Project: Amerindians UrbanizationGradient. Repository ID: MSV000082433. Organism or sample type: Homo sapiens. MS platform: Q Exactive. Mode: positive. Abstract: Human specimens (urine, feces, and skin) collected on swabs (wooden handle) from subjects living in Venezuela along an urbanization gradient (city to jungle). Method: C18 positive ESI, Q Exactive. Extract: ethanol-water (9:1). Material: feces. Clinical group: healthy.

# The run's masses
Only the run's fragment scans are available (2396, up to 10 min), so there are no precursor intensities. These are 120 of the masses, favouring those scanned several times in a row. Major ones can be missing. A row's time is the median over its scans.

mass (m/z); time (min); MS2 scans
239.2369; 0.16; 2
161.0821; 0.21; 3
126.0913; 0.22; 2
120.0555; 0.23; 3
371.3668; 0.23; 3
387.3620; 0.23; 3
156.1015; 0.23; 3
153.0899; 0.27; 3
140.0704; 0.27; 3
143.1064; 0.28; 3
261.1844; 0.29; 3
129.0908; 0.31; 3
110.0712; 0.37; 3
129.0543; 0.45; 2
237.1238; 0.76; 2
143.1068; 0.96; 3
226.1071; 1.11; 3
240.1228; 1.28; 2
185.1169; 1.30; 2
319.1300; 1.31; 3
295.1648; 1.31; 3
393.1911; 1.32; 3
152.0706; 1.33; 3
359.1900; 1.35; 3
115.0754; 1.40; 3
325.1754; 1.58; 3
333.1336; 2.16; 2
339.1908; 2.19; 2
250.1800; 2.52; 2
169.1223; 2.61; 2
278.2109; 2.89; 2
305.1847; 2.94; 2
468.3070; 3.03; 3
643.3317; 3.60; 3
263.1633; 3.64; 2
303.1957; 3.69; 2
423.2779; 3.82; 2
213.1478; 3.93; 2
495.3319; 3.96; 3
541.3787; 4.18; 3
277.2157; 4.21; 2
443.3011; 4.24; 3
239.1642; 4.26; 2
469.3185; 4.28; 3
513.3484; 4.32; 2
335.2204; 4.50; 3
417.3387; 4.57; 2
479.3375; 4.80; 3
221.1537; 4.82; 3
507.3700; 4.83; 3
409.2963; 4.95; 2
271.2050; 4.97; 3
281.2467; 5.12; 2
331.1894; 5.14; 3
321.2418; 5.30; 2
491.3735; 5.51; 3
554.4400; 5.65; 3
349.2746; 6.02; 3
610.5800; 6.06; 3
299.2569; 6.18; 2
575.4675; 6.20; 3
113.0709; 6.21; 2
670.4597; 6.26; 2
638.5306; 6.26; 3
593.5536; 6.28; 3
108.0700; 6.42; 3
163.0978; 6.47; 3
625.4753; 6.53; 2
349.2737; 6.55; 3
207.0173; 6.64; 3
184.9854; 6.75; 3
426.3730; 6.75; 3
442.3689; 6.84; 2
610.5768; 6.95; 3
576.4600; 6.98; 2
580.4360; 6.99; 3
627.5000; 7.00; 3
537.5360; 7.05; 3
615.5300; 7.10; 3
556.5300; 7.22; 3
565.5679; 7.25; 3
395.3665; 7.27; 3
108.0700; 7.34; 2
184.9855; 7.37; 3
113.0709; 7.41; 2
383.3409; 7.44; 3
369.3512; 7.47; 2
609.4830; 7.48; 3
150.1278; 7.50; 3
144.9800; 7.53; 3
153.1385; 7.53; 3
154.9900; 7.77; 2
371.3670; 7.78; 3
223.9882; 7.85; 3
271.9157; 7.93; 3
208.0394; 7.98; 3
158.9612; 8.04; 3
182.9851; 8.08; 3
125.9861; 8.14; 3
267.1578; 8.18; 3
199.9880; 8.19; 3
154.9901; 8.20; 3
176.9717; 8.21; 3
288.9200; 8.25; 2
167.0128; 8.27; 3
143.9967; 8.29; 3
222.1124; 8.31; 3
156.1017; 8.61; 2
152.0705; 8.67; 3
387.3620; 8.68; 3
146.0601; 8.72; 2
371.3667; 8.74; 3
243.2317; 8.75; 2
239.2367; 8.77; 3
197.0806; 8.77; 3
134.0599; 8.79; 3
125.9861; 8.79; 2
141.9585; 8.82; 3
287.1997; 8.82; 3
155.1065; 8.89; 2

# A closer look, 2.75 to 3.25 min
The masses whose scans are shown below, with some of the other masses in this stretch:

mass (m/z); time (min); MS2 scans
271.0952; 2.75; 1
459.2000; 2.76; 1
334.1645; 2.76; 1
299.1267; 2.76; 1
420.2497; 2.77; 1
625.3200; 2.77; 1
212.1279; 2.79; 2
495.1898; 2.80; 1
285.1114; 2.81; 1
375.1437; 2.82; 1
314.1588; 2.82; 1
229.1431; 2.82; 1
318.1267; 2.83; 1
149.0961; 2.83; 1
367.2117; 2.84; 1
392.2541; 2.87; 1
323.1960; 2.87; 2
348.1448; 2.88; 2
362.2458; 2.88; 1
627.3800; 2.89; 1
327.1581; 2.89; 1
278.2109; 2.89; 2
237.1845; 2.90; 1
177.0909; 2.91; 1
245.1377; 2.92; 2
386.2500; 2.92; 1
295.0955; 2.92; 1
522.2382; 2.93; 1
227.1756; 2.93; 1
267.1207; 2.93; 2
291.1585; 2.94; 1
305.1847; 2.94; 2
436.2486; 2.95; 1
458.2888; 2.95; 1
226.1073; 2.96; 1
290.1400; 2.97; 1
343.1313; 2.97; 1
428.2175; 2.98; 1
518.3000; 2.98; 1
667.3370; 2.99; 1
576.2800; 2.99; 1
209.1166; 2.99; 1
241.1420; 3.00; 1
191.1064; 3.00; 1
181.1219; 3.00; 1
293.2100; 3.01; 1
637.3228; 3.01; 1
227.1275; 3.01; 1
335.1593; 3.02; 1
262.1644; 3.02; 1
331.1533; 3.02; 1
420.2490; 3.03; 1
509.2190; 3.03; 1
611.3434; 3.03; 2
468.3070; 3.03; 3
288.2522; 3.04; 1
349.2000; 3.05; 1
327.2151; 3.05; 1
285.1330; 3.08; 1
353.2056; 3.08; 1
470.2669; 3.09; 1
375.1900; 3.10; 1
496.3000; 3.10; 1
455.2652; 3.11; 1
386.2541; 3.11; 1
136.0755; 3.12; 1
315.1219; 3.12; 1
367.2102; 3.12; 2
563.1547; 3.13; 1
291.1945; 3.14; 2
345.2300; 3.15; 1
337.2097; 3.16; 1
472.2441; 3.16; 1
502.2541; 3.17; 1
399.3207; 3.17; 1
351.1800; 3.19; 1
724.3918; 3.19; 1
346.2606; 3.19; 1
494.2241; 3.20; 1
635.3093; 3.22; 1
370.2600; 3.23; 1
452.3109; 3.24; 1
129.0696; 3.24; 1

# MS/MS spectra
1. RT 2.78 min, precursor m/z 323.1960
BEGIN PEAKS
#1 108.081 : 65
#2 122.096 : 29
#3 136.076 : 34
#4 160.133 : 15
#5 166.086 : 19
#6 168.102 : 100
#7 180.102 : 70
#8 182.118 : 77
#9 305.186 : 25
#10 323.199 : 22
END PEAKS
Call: Tentative composition C17H27N2O4+. Confidence 0.64.
Assigned peaks:
- 323.199: C17H27N2O4+ precursor
- 305.186: C17H25N2O3+ (loss of H2O)
- 182.118: C10H16NO2+
- 180.102: C10H14NO2+
- 168.102: C9H14NO2+
- 166.086: C9H12NO2+
- 160.133: C8H18NO2+
- 136.076: C8H10NO+
- 122.096: C8H12N+
- 108.081: C7H10N+

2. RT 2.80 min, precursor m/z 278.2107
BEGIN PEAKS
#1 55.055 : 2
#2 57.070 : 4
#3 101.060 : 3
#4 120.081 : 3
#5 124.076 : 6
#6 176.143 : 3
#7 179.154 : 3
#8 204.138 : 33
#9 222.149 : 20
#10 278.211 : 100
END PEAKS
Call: C17H28NO2+; most likely C17H27NO2 as [M+H]+. No structure assigned. Confidence 0.90.
Assigned peaks:
- 278.211: C17H28NO2+ precursor
- 222.149: C13H20NO2+ (loss of C4H8)
- 204.138: C13H18NO+ (loss of C4H10O)
- 176.143: C12H18N+
- 124.076: C7H10NO+
- 120.081: C8H10N+
- 101.060: C5H9O2+
- 57.070: C4H9+
- 55.055: C4H7+

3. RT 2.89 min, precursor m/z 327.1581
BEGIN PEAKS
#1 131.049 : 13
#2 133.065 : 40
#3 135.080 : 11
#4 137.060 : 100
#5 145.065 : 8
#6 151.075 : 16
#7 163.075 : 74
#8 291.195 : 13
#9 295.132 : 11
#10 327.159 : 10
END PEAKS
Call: Composition C20H23O4+; not identified further. Confidence 1.00.
Assigned peaks:
- 327.159: C20H23O4+ precursor
- 295.132: C19H19O3+ (loss of CH4O)
- 163.075: C10H11O2+
- 151.075: C9H11O2+
- 145.065: C10H9O+
- 137.060: C8H9O2+
- 135.080: C9H11O+
- 133.065: C9H9O+
- 131.049: C9H7O+

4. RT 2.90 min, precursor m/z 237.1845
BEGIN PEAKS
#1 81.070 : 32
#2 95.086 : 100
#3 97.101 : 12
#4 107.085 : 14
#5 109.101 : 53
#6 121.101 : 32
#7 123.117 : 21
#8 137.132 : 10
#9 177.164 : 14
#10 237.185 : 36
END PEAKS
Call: C15H25O2+; most likely C15H24O2 as [M+H]+. No structure assigned. Confidence 0.87.
Assigned peaks:
- 237.185: C15H25O2+ precursor
- 177.164: C13H21+ (loss of C2H4O2)
- 137.132: C10H17+
- 123.117: C9H15+
- 109.101: C8H13+
- 107.085: C8H11+
- 97.101: C7H13+
- 95.086: C7H11+
- 81.070: C6H9+

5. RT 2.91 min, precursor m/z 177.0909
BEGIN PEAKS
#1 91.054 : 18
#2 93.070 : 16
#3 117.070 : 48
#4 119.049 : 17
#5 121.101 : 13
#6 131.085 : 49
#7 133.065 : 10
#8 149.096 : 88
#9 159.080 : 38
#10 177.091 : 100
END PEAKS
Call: Composition C11H13O2+; not identified further. Confidence 1.00.
Assigned peaks:
- 177.091: C11H13O2+ precursor
- 159.080: C11H11O+ (loss of H2O)
- 149.096: C10H13O+ (loss of CO)
- 133.065: C9H9O+ (loss of C2H4O)
- 131.085: C10H11+ (loss of CH2O2)
- 119.049: C8H7O+ (loss of C3H6O)
- 117.070: C9H9+ (loss of C2H4O2)
- 93.070: C7H9+ (loss of C4H4O2)
- 91.054: C7H7+ (loss of C4H6O2)

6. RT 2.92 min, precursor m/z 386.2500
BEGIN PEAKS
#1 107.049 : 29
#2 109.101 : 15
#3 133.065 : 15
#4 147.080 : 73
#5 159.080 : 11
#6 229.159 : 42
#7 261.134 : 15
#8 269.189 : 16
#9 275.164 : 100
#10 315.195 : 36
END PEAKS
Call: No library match. No formula scored well. By mass alone: 109.101 C8H13+.

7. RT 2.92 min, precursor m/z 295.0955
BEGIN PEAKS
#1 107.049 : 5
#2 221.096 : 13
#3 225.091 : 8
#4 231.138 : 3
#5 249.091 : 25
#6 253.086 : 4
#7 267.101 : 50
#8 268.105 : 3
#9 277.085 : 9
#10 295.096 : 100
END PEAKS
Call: Composition C18H15O4+; not identified further. Confidence 1.00.
Assigned peaks:
- 295.096: C18H15O4+ precursor
- 277.085: C18H13O3+ (loss of H2O)
- 267.101: C17H15O3+ (loss of CO)
- 253.086: C16H13O3+ (loss of C2H2O)
- 249.091: C17H13O2+ (loss of CH2O2)
- 225.091: C15H13O2+ (loss of C3H2O2)
- 221.096: C16H13O+ (loss of C2H2O3)
- 107.049: C7H7O+

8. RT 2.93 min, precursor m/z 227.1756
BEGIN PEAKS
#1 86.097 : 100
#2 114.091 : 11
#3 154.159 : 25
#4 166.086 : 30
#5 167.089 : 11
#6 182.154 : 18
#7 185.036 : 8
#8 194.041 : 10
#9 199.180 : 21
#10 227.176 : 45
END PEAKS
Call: Composition C12H23N2O2+; not identified further. Confidence 0.99.
Assigned peaks:
- 227.176: C12H23N2O2+ precursor
- 199.180: C11H23N2O+ (loss of CO)
- 182.154: C11H20NO+ (loss of CH3NO)
- 154.159: C10H20N+ (loss of C2H3NO2)
- 114.091: C6H12NO+
- 86.097: C5H12N+
Possible structures (probability):
- Leucylleucine, CC(C)CC(N)C(=O)NC(CC(C)C)C(=O)O as [M+H-H2O]+ (0.26)
- Cyclo-(Leu-Ile), CCC(C)C1N=C(O)C(CC(C)C)N=C1O as [M+H]+ (0.08)
- Cyclo(L-leucyl-leucyl), CC(C)CC1NC(=O)C(CC(C)C)NC1=O as [M+H]+ (0.06)
- something else (0.60)

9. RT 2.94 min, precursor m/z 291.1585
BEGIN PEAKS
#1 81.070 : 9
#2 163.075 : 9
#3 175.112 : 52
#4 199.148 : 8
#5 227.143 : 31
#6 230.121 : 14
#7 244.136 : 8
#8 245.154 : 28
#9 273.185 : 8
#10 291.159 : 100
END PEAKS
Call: Tentative composition C17H23O4+. Confidence 0.72.
Assigned peaks:
- 291.159: C17H23O4+ precursor
- 245.154: C16H21O2+ (loss of CH2O2)
- 227.143: C16H19O+ (loss of CH2O2 + H2O)
- 199.148: C15H19+ (loss of C2H4O4)
- 175.112: C12H15O+
- 163.075: C10H11O2+
- 81.070: C6H9+

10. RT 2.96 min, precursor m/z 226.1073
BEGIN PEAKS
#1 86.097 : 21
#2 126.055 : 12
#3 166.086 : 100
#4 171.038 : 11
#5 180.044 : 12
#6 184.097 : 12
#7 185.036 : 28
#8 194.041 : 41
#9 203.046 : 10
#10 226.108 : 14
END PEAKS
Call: C11H16NO4+; most likely C11H15NO4 as [M+H]+. No structure assigned. Confidence 0.73.
Assigned peaks:
- 226.108: C11H16NO4+ precursor
- 184.097: C9H14NO3+ (loss of C2H2O)
- 166.086: C9H12NO2+ (loss of C2H4O2)
- 126.055: C6H8NO2+
- 86.097: C5H12N+

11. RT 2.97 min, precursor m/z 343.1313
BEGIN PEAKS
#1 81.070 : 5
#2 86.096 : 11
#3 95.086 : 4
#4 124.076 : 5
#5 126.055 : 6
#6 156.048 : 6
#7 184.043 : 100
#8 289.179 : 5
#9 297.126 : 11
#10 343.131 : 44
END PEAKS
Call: Tentative composition C15H23N2O5S+. Confidence 0.66.
Assigned peaks:
- 343.131: C15H23N2O5S+ precursor
- 297.126: C14H21N2O3S+ (loss of CH2O2)
- 184.043: C8H10NO2S+
- 156.048: C7H10NOS+
- 126.055: C6H8NO2+
- 124.076: C7H10NO+
- 95.086: C7H11+
- 86.096: C5H12N+
- 81.070: C6H9+

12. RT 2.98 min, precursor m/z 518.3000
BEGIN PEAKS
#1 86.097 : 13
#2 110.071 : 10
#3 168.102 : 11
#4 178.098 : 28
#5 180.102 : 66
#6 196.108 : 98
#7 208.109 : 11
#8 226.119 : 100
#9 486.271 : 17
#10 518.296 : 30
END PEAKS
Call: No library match. No formula scored well. By mass alone: 86.097 C5H12N+.

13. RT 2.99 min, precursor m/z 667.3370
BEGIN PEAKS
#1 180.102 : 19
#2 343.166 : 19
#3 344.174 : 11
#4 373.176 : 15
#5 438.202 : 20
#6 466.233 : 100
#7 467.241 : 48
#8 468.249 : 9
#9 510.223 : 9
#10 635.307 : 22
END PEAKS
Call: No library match. No formula scored well.

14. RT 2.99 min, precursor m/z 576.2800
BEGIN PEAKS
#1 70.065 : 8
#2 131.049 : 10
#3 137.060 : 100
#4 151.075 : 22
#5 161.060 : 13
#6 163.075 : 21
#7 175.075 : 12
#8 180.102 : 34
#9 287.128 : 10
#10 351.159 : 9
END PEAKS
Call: Composition C30H42NO10+; not identified further. Confidence 0.99. Class: Dibenzylbutane lignans.
Assigned peaks:
- 351.159: C22H23O4+
- 287.128: C17H19O4+
- 180.102: C10H14NO2+
- 175.075: C11H11O2+
- 163.075: C10H11O2+
- 161.060: C10H9O2+
- 151.075: C9H11O2+
- 137.060: C8H9O2+
- 131.049: C9H7O+

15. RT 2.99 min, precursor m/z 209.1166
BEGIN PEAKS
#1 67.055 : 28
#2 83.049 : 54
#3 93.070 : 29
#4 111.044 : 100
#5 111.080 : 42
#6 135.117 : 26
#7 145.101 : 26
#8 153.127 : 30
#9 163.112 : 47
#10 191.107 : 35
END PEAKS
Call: Composition C12H17O3+; not identified further. May be an in-source fragment. Confidence 1.00.
Assigned peaks:
- 191.107: C12H15O2+ (loss of H2O)
- 163.112: C11H15O+ (loss of CH2O2)
- 153.127: C10H17O+ (loss of C2O2)
- 145.101: C11H13+ (loss of CH2O2 + H2O)
- 135.117: C10H15+ (loss of C2H2O3)
- 111.080: C7H11O+ (loss of C5H6O2)
- 111.044: C6H7O2+ (loss of C6H10O)
- 93.070: C7H9+
- 83.049: C5H7O+
- 67.055: C5H7+

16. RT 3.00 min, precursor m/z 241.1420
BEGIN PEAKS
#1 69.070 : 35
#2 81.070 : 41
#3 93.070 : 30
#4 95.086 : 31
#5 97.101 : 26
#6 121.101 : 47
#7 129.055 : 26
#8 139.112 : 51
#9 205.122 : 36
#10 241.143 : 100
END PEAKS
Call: Composition C13H21O4+; not identified further. Confidence 0.99.
Assigned peaks:
- 241.143: C13H21O4+ precursor
- 205.122: C13H17O2+ (loss of 2 H2O)
- 139.112: C9H15O+
- 129.055: C6H9O3+
- 97.101: C7H13+
- 95.086: C7H11+
- 93.070: C7H9+
- 81.070: C6H9+
- 69.070: C5H9+

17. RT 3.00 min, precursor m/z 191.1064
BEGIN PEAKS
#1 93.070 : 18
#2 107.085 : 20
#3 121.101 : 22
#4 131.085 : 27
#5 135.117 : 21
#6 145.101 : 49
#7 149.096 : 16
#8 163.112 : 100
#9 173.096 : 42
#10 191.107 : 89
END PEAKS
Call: Composition C12H15O2+; not identified further. Confidence 1.00.
Assigned peaks:
- 191.107: C12H15O2+ precursor
- 173.096: C12H13O+ (loss of H2O)
- 163.112: C11H15O+ (loss of CO)
- 149.096: C10H13O+ (loss of C2H2O)
- 145.101: C11H13+ (loss of CH2O2)
- 135.117: C10H15+ (loss of C2O2)
- 131.085: C10H11+ (loss of C2H4O2)
- 107.085: C8H11+ (loss of C4H4O2)
- 93.070: C7H9+ (loss of C5H6O2)

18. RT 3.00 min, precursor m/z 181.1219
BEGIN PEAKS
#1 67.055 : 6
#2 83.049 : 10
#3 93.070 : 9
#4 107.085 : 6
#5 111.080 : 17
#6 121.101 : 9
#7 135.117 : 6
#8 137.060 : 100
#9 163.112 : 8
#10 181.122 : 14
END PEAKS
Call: C11H17O2+; most likely C11H16O2 as [M+H]+. No structure assigned. Confidence 0.85.
Assigned peaks:
- 181.122: C11H17O2+ precursor
- 163.112: C11H15O+ (loss of H2O)
- 137.060: C8H9O2+ (loss of C3H8)
- 135.117: C10H15+ (loss of CH2O2)
- 111.080: C7H11O+ (loss of C4H6O)
- 107.085: C8H11+ (loss of C3H6O2)
- 93.070: C7H9+ (loss of C4H8O2)
- 83.049: C5H7O+ (loss of C6H10O)
- 67.055: C5H7+
Possible structures for C11H16O2 [M+H]+ (probability):
- Dihydroactinidiolide, CC1(C)CCCC2(C)OC(=O)C=C12 (0.08)
- 2-ethyl-5-prop-2-enylcyclohexane-1,3-dione, C=CCC1CC(=O)C(CC)C(=O)C1 (0.03)
- something else (0.89)

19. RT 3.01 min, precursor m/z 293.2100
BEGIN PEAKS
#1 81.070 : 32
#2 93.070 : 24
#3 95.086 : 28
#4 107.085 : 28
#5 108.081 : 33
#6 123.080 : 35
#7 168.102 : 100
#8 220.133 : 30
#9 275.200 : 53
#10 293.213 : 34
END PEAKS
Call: Composition C18H29O3+; not identified further. Confidence 1.00.
Assigned peaks:
- 293.213: C18H29O3+ precursor
- 275.200: C18H27O2+ (loss of H2O)
- 123.080: C8H11O+
- 107.085: C8H11+
- 95.086: C7H11+
- 93.070: C7H9+
- 81.070: C6H9+

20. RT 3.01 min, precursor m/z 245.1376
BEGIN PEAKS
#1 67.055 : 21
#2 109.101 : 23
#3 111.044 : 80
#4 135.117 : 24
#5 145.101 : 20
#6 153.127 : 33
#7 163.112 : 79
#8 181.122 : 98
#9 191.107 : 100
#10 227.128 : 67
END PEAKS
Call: C12H21O5+; most likely C12H20O5 as [M+H]+. No structure assigned. Confidence 0.98.
Assigned peaks:
- 227.128: C12H19O4+ (loss of H2O)
- 191.107: C12H15O2+ (loss of 3 H2O)
- 181.122: C11H17O2+ (loss of CH2O2 + H2O)
- 163.112: C11H15O+
- 153.127: C10H17O+ (loss of C2H4O4)
- 145.101: C11H13+
- 135.117: C10H15+
- 111.044: C6H7O2+
- 109.101: C8H13+
- 67.055: C5H7+
Possible structures for C12H20O5 [M+H]+ (probability):
- 4-Oxododecanedioic acid, O=C(O)CCCCCCCC(=O)CCC(=O)O (0.18)
- something else (0.82)

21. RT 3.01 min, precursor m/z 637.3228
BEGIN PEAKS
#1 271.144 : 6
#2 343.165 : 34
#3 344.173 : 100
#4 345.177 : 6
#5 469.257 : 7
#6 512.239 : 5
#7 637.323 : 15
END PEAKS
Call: C34H45N4O8+; most likely C17H22N2O4 as [2M+H]+. No structure assigned. This ion alone may not settle the call. Confidence 0.73.
Assigned peaks:
- 637.323: C34H45N4O8+ precursor
- 512.239: C27H34N3O7+
- 343.165: C19H23N2O4+
- 271.144: C16H19N2O2+

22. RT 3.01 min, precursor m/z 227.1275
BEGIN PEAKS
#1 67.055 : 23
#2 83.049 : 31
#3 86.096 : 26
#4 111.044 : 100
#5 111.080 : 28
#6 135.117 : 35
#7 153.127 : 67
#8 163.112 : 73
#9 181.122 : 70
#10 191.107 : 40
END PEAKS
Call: The ion is best explained as C12H19O4+.
Assigned peaks:
- 191.107: C12H15O2+ (loss of 2 H2O)
- 181.122: C11H17O2+ (loss of CH2O2)
- 163.112: C11H15O+ (loss of CH2O2 + H2O)
- 153.127: C10H17O+ (loss of C2H2O3)
- 135.117: C10H15+ (loss of C2H4O4)
- 111.080: C7H11O+
- 111.044: C6H7O2+
- 83.049: C5H7O+
- 67.055: C5H7+

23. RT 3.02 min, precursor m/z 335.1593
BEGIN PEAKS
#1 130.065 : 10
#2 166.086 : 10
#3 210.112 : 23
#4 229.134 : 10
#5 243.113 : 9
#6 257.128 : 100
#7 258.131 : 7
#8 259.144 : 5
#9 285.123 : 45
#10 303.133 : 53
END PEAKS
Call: C17H23N2O5+; most likely C17H22N2O5 as [M+H]+. No structure assigned. Confidence 0.89.
Assigned peaks:
- 303.133: C16H19N2O4+ (loss of CH4O)
- 285.123: C16H17N2O3+
- 259.144: C15H19N2O2+ (loss of C2H4O3)
- 257.128: C15H17N2O2+ (loss of C2H6O3)
- 243.113: C14H15N2O2+ (loss of C3H8O3)
- 229.134: C14H17N2O+
- 210.112: C11H16NO3+
- 166.086: C9H12NO2+
- 130.065: C9H8N+

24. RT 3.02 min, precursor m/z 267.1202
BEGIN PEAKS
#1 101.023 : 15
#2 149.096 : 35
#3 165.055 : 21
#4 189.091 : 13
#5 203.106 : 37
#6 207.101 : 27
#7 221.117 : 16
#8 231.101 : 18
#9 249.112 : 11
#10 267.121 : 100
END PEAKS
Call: Appears at about the same time as scan 20, and together they fit one molecule, C12H20O5, as [M+H]+ there and [M+Na]+ here. So this ion is probably C12H20NaO5+.
Assigned peaks:
- 267.121: C12H20NaO5+ precursor
- 207.101: C12H15O3+
- 189.091: C12H13O2+
- 165.055: C9H9O3+
- 149.096: C10H13O+
- 101.023: C4H5O3+

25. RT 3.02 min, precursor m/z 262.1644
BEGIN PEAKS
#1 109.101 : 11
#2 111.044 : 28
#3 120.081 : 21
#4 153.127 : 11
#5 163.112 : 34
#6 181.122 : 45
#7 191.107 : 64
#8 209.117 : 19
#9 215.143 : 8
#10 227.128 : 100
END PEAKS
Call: Composition C12H24NO5+; not identified further. Confidence 1.00.
Assigned peaks:
- 227.128: C12H19O4+ (loss of H2O + NH3)
- 209.117: C12H17O3+ (loss of 2 H2O + NH3)
- 191.107: C12H15O2+
- 181.122: C11H17O2+
- 163.112: C11H15O+
- 153.127: C10H17O+
- 111.044: C6H7O2+
- 109.101: C8H13+

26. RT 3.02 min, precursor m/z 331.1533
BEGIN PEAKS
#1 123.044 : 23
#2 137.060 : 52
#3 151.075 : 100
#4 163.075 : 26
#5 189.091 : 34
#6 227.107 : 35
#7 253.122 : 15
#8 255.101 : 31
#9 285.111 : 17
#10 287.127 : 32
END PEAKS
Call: Composition C19H23O5+; not identified further. Confidence 1.00.
Assigned peaks:
- 287.127: C17H19O4+ (loss of C2H4O)
- 285.111: C17H17O4+ (loss of C2H6O)
- 255.101: C16H15O3+ (loss of C3H8O2)
- 253.122: C17H17O2+ (loss of C2H6O3)
- 227.107: C15H15O2+
- 189.091: C12H13O2+
- 163.075: C10H11O2+
- 151.075: C9H11O2+
- 137.060: C8H9O2+
- 123.044: C7H7O2+

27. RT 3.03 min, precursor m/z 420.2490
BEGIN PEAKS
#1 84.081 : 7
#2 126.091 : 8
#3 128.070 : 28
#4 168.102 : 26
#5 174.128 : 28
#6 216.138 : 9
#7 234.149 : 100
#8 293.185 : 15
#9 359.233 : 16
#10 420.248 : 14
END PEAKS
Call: Tentative composition C22H34N3O5+. Confidence 0.76.
Assigned peaks:
- 420.248: C22H34N3O5+ precursor
- 359.233: C21H31N2O3+ (loss of CH3NO2)
- 293.185: C16H25N2O3+
- 234.149: C14H20NO2+
- 216.138: C14H18NO+
- 174.128: C12H16N+
- 168.102: C9H14NO2+
- 128.070: C6H10NO2+
- 126.091: C7H12NO+
- 84.081: C5H10N+

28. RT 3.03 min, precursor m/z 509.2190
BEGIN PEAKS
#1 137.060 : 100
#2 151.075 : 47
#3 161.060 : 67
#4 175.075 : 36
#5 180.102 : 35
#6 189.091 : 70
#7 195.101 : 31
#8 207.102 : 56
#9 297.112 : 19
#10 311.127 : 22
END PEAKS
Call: C29H33O8+; most likely C29H32O8 as [M+H]+. No structure assigned. Confidence 0.83.
Assigned peaks:
- 311.127: C19H19O4+
- 297.112: C18H17O4+
- 207.102: C12H15O3+
- 195.101: C11H15O3+
- 189.091: C12H13O2+
- 175.075: C11H11O2+
- 161.060: C10H9O2+
- 151.075: C9H11O2+
- 137.060: C8H9O2+

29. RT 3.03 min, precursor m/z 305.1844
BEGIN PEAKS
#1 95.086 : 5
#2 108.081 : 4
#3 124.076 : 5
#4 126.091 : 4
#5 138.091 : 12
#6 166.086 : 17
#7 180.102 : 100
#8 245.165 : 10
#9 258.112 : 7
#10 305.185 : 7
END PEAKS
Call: Composition C17H25N2O3+; not identified further. Confidence 0.98.
Assigned peaks:
- 305.185: C17H25N2O3+ precursor
- 245.165: C15H21N2O+ (loss of C2H4O2)
- 180.102: C10H14NO2+
- 166.086: C9H12NO2+
- 138.091: C8H12NO+
- 124.076: C7H10NO+
- 95.086: C7H11+

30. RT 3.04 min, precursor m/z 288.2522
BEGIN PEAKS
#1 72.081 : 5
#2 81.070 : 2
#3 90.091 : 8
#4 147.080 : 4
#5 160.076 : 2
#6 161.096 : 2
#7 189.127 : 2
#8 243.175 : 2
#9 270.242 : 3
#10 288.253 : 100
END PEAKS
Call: C16H34NO3+; most likely C16H33NO3 as [M+H]+. No structure assigned. Confidence 0.84.
Assigned peaks:
- 288.253: C16H34NO3+ precursor
- 270.242: C16H32NO2+ (loss of H2O)
- 90.091: C4H12NO+
- 81.070: C6H9+
- 72.081: C4H10N+

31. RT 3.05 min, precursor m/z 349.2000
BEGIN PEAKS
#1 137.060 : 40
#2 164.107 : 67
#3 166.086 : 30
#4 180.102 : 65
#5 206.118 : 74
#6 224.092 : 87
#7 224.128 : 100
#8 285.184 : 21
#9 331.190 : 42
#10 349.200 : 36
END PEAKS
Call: Composition C20H29O5+; not identified further. This scan alone may not settle the call. Some main peaks are unassigned, so the spectrum may be mixed.

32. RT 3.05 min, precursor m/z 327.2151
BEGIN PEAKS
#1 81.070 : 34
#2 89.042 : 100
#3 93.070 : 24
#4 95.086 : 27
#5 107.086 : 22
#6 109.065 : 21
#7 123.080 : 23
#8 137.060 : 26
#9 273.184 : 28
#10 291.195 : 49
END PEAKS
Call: C18H31O5+; most likely C18H30O5 as [M+H]+. No structure assigned. Confidence 0.78.
Assigned peaks:
- 291.195: C18H27O3+ (loss of 2 H2O)
- 273.184: C18H25O2+ (loss of 3 H2O)
- 137.060: C8H9O2+
- 123.080: C8H11O+
- 109.065: C7H9O+
- 107.086: C8H11+
- 95.086: C7H11+
- 93.070: C7H9+
- 81.070: C6H9+

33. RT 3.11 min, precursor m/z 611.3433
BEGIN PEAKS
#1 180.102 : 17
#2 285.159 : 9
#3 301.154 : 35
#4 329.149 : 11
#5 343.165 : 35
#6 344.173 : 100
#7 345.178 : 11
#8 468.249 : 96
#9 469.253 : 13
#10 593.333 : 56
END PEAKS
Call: C33H47N4O7+; most likely C33H46N4O7 as [M+H]+. No structure assigned. Confidence 0.97. Class: Tetrapyrroles and derivatives.
Assigned peaks:
- 593.333: C33H45N4O6+ (loss of H2O)
- 468.249: C26H34N3O5+
- 343.165: C19H23N2O4+
- 329.149: C18H21N2O4+
- 301.154: C17H21N2O3+
- 285.159: C17H21N2O2+
- 180.102: C10H14NO2+

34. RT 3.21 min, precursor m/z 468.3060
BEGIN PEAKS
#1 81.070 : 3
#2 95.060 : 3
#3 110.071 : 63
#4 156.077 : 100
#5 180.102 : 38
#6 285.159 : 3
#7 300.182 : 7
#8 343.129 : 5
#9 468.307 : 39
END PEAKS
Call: C24H42N3O6+; most likely C24H41N3O6 as [M+H]+. No structure assigned. Confidence 0.92.
Assigned peaks:
- 468.307: C24H42N3O6+ precursor
- 300.182: C15H26NO5+
- 180.102: C10H14NO2+
- 156.077: C6H10N3O2+
- 110.071: C5H8N3+

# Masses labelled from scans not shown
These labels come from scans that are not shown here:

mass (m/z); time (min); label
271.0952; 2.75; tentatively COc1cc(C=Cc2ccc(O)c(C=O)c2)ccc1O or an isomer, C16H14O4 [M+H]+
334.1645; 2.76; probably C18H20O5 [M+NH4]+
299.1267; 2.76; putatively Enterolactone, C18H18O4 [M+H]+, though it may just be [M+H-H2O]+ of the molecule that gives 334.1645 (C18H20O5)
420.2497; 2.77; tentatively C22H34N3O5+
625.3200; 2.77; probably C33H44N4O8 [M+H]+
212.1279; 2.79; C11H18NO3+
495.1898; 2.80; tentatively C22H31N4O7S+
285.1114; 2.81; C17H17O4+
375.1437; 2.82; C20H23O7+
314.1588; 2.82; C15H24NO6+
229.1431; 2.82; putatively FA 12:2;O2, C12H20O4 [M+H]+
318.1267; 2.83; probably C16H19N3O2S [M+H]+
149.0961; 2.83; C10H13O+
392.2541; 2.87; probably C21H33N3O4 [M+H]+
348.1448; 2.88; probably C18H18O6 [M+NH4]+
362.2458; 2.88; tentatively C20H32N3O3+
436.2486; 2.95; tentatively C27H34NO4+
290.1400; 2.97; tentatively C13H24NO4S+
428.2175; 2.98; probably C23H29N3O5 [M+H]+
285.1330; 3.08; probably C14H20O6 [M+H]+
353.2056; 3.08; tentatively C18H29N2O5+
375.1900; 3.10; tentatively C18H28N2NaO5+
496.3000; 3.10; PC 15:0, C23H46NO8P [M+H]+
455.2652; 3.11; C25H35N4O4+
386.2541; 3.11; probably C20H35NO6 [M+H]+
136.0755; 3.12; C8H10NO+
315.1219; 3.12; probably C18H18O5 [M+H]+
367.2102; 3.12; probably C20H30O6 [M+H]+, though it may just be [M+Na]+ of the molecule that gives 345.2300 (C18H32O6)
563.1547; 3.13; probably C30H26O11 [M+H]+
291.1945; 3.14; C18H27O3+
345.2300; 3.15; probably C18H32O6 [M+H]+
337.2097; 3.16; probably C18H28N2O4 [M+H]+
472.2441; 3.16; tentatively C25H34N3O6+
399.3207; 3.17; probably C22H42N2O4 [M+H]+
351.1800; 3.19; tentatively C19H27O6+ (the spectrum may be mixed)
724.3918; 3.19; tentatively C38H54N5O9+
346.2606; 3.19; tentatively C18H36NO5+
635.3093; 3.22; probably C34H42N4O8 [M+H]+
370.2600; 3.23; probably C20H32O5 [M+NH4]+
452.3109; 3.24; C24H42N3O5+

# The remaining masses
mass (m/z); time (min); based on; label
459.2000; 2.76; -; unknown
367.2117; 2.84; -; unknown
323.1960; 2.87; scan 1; tentatively C17H27N2O4+
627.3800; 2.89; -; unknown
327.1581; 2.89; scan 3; C20H23O4+
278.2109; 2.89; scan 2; probably C17H27NO2 [M+H]+
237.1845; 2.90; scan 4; probably C15H24O2 [M+H]+
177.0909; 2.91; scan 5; C11H13O2+
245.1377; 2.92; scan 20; probably C12H20O5 [M+H]+
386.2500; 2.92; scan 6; unknown
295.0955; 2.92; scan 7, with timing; probably [M+H-2H2O]+ of the molecule that gives 348.1448 (C18H18O6)
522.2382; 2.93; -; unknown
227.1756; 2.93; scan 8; C12H23N2O2+
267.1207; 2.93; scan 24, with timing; probably [M+Na]+ of the molecule that gives 245.1377 (C12H20O5)
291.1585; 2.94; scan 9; tentatively C17H23O4+
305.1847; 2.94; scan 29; C17H25N2O3+
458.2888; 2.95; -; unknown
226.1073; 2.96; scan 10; probably C11H15NO4 [M+H]+
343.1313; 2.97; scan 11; tentatively C15H23N2O5S+
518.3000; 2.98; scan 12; unknown
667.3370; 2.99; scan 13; unknown
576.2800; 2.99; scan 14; C30H42NO10+
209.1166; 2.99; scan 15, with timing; probably [M+H-2H2O]+ of the molecule that gives 245.1377 (C12H20O5)
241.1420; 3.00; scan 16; C13H21O4+
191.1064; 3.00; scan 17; C12H15O2+
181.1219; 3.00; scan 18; probably C11H16O2 [M+H]+
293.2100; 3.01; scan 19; C18H29O3+
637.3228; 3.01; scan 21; probably C17H22N2O4 [2M+H]+
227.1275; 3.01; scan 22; C12H19O4+
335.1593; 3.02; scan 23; probably C17H22N2O5 [M+H]+
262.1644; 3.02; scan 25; C12H24NO5+
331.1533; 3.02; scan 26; C19H23O5+
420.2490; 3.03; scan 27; tentatively C22H34N3O5+
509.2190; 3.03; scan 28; probably C29H32O8 [M+H]+
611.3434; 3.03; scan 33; probably C33H46N4O7 [M+H]+
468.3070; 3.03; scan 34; probably C24H41N3O6 [M+H]+
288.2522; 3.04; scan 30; probably C16H33NO3 [M+H]+
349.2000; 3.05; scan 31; probably C20H29O5+ (the spectrum may be mixed)
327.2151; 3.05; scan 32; probably C18H30O5 [M+H]+
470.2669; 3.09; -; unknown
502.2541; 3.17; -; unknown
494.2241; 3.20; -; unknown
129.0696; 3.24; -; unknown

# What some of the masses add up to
- At 2.88 min, 2 masses probably come from one molecule, C18H18O6: 348.1448 [M+NH4]+ and 295.0955 [M+H-2H2O]+.
- At 2.92 min, 3 masses probably come from one molecule, C12H20O5: 245.1377 [M+H]+, 267.1207 [M+Na]+ and 209.1166 [M+H-2H2O]+.